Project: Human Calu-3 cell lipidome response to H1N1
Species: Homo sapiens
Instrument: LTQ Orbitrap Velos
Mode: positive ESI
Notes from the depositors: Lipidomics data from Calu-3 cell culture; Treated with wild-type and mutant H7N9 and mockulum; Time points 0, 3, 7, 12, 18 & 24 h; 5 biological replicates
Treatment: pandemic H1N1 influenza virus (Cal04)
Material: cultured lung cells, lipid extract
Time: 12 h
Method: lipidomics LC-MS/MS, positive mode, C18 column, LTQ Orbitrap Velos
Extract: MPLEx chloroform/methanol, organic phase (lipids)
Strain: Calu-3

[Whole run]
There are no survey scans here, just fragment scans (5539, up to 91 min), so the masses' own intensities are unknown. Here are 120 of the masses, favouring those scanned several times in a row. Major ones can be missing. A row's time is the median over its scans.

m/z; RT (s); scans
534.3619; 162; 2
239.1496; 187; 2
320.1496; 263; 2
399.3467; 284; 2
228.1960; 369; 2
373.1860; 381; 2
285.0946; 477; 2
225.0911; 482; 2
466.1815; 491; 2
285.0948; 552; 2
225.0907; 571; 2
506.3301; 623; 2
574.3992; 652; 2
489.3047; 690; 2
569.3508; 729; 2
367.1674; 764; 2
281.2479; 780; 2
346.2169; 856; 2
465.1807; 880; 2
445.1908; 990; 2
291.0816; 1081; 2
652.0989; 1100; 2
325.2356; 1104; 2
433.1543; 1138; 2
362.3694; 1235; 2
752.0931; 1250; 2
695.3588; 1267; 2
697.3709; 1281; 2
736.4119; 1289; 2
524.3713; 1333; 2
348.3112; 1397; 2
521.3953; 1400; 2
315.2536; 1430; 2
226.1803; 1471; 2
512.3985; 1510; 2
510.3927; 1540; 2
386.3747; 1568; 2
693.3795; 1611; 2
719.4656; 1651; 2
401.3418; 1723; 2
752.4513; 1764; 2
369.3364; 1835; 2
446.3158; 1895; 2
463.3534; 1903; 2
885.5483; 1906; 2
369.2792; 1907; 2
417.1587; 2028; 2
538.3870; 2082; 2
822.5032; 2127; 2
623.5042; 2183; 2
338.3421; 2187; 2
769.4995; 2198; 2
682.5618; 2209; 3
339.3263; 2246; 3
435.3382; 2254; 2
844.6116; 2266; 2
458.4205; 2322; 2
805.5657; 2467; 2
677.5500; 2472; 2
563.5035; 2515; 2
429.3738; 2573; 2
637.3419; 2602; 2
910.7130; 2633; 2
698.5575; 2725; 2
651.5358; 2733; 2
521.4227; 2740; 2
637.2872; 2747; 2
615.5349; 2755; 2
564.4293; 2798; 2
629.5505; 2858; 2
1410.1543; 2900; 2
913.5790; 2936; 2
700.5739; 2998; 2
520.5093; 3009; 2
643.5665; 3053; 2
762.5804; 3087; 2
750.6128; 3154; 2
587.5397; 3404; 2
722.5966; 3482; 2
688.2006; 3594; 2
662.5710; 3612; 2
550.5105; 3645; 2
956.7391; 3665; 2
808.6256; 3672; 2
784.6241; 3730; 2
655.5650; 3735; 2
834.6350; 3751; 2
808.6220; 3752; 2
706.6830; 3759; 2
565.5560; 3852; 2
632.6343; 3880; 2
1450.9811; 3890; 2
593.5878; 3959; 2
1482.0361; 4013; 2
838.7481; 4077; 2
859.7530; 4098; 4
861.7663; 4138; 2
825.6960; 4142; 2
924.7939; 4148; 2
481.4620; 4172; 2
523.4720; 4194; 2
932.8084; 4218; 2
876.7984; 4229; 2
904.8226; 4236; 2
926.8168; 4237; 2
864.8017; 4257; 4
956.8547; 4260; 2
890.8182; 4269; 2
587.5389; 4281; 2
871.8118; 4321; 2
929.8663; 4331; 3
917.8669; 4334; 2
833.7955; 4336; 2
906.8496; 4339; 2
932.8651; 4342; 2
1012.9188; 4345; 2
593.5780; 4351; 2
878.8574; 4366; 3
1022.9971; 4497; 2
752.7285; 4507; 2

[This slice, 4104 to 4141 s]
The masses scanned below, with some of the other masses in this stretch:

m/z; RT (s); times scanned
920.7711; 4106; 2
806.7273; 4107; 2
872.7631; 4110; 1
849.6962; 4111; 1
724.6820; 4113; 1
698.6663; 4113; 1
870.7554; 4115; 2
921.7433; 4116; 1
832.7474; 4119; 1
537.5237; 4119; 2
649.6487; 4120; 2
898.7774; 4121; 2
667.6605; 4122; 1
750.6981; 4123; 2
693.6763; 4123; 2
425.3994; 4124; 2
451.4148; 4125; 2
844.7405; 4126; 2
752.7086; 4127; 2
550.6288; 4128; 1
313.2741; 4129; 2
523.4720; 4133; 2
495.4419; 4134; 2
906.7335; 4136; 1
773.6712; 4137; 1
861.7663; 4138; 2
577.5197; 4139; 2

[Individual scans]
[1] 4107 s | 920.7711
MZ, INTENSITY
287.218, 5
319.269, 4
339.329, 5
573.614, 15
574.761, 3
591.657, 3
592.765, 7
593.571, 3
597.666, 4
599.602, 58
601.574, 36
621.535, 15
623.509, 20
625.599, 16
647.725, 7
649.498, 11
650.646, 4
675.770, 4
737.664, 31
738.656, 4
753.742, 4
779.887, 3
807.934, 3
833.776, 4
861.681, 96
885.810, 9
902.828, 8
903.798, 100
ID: Best ion formula, uncertain: C59H102NO6+.

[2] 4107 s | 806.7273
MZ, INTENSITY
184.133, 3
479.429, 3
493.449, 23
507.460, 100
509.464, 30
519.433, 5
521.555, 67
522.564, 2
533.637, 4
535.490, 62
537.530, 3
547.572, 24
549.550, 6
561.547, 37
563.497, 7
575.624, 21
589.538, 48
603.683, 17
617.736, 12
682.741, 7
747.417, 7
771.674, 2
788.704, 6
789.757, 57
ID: Composition C50H96NO6+; not identified further. A better scan would help confirm this.

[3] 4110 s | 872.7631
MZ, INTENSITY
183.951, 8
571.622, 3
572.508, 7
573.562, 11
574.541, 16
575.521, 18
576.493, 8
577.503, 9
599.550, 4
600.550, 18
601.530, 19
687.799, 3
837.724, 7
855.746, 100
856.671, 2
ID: Best ion formula, uncertain: C55H100NO6+. What was isolated is the M+2 isotope of that ion.

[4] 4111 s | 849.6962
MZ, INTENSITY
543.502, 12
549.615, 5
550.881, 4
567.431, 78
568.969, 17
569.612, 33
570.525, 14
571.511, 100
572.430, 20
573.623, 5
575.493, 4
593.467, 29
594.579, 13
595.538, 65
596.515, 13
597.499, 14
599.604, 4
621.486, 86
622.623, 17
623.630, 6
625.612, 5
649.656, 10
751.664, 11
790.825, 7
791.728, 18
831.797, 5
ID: Best ion formula, uncertain: C55H93O6+. A better scan would help confirm this.

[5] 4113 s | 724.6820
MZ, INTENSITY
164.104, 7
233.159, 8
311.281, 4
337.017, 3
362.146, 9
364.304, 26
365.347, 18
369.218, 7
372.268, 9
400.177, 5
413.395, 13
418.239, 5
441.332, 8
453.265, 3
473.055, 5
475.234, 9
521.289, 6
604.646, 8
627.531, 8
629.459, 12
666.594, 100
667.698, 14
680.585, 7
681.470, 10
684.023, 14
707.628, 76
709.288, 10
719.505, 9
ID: Best ion formula, uncertain: C45H90NO5+. A better scan would help confirm this. Some main peaks are unassigned, so the spectrum may be mixed.

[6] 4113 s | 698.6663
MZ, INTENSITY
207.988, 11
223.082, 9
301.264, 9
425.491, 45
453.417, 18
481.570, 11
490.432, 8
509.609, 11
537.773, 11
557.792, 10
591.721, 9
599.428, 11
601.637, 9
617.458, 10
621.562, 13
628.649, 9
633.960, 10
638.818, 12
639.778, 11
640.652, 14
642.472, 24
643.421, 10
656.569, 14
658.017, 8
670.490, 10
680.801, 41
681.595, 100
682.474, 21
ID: Best ion formula, uncertain: C43H88NO5+.

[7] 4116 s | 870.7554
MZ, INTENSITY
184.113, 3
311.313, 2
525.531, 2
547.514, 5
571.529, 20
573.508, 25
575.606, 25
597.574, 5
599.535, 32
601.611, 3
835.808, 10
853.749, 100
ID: Best ion formula, uncertain: C55H100NO6+.
Annotated peaks:
571.529 C35H71O5+
573.508 C34H69O6+
853.749 C55H99NO5+•

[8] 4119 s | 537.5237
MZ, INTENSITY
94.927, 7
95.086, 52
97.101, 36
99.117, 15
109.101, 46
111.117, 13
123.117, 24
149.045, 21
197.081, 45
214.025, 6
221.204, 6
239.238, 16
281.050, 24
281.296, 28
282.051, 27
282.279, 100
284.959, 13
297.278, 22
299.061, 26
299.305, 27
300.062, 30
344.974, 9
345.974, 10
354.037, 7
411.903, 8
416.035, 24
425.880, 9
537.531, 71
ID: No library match. No formula scored well. Small ions: 123.117 C9H15+, 111.117 C8H15+, 109.101 C8H13+, 99.117 C7H15+, 97.101 C7H13+, 95.086 C7H11+.

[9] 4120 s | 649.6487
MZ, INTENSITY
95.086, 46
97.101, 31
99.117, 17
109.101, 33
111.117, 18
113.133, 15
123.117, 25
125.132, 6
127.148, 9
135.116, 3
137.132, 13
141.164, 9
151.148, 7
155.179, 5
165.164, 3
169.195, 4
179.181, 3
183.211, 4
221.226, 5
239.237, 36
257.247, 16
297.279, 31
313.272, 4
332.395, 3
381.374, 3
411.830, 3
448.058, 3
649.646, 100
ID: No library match. Formula candidates: C43H85O3+ 0.83. Top candidate: [M+H]+ of C43H84O3. Under C43H85O3+: peaks explained: 381.374 C25H49O2+, 297.279 C19H37O2+, 257.247 C16H33O2+, 239.237 C16H31O+, 221.226 C16H29+, 183.211 C13H27+, 169.195 C12H25+, 165.164 C12H21+, 155.179 C11H23+, 151.148 C11H19+, 141.164 C10H21+, 137.132 C10H17+, 135.116 C10H15+, 127.148 C9H19+, 125.132 C9H17+, 123.117 C9H15+, 113.133 C8H17+, 111.117 C8H15+, 109.101 C8H13+, 99.117 C7H15+, 97.101 C7H13+, 95.086 C7H11+.

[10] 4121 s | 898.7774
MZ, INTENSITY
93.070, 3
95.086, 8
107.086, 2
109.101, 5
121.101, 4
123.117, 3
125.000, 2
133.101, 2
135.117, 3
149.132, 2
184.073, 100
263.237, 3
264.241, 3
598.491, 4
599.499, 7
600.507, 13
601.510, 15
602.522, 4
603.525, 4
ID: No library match. No formula scored well. Small ions: 109.101 C8H13+, 95.086 C7H11+.

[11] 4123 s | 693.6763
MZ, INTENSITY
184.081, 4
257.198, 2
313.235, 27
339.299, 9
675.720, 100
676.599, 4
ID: Best ion formula, uncertain: C45H89O4+. A better scan would help confirm this. Some main peaks are unassigned, so the spectrum may be mixed.

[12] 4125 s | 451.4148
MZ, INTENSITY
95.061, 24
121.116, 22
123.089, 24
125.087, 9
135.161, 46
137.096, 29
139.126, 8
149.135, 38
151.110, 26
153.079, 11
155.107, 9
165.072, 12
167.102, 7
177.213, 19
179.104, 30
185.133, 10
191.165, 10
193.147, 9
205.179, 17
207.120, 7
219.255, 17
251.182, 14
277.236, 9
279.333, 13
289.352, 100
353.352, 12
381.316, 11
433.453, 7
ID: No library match. No formula scored well. Small ions: 155.107 C9H15O2+, 137.096 C9H13O+, 95.061 C5H7N2+.

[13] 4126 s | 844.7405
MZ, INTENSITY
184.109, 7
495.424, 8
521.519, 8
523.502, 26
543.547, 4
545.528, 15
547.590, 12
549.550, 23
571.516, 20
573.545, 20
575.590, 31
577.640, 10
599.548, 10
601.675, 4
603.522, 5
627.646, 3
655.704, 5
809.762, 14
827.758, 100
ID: Best ion formula, uncertain: C53H98NO6+. Some main peaks are unassigned, so the spectrum may be mixed.

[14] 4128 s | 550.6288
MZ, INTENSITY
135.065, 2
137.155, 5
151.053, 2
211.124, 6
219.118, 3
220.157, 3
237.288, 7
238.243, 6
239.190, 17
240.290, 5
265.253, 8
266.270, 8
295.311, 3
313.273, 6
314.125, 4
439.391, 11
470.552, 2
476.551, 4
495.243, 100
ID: Best ion formula, uncertain: C38H80N+.

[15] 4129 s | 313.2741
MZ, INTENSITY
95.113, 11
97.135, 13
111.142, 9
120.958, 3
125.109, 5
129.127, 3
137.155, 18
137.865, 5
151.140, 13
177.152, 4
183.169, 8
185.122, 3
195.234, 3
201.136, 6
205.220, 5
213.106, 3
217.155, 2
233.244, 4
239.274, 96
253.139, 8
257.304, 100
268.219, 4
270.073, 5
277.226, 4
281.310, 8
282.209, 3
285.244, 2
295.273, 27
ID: Composition C19H37O3+; not identified further. A better scan would help confirm this.

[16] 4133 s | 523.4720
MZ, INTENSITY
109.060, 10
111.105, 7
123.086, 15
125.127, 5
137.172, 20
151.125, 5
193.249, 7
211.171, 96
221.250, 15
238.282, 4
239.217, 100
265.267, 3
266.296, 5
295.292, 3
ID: Composition C33H63O4+; not identified further. A better scan would help confirm this.

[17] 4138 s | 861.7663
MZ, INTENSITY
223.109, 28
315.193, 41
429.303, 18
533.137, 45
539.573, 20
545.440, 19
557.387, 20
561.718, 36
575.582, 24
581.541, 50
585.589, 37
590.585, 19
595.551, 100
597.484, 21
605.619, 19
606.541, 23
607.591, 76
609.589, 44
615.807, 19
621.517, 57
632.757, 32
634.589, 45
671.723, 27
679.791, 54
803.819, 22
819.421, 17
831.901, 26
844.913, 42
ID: Best ion formula, uncertain: C53H101N2O6+. Another ion of the same compound would help confirm this.

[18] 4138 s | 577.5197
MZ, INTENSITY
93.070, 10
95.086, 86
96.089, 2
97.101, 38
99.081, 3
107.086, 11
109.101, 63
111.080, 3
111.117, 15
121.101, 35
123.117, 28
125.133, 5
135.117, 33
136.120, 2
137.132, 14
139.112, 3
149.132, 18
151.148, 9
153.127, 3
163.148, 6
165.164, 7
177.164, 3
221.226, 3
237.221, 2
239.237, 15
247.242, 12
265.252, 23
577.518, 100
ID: Composition C37H69O4+; not identified further. Class: Glycerolipids.
Annotated peaks:
93.070 C7H9+
95.086 C7H11+
97.101 C7H13+
107.086 C8H11+
109.101 C8H13+
111.117 C8H15+
121.101 C9H13+
123.117 C9H15+
125.133 C9H17+
135.117 C10H15+
137.132 C10H17+
149.132 C11H17+
151.148 C11H19+
163.148 C12H19+
165.164 C12H21+
239.237 C16H31O+
247.242 C18H31+
265.252 C18H33O+
577.518 C37H69O4+ (precursor)

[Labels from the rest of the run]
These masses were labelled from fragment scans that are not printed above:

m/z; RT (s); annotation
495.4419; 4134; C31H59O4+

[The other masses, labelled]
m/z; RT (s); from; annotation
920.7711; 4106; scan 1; tentatively C59H102NO6+
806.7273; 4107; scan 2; probably C50H96NO6+
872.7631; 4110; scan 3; perhaps an isotope peak of C55H100NO6+
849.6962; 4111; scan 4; tentatively C55H93O6+
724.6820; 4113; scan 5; tentatively C45H90NO5+ (the spectrum may be mixed)
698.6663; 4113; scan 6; tentatively C43H88NO5+
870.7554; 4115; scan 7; tentatively C55H100NO6+
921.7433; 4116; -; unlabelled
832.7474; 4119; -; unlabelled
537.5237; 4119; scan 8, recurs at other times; unlabelled (perhaps background, or a peak's tail)
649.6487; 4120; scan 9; unlabelled
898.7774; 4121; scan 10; unlabelled
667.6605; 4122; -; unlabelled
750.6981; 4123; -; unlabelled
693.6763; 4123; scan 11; tentatively C45H89O4+ (the spectrum may be mixed)
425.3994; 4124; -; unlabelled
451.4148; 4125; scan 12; unlabelled
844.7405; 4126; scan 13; tentatively C53H98NO6+ (the spectrum may be mixed)
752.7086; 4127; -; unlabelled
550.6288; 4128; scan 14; tentatively C38H80N+
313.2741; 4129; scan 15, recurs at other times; probably C19H37O3+ (perhaps background, or a peak's tail)
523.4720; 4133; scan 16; probably C33H63O4+
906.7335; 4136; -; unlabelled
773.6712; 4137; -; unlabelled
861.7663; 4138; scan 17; tentatively C53H101N2O6+
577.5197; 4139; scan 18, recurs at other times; C37H69O4+ (perhaps background, or a peak's tail)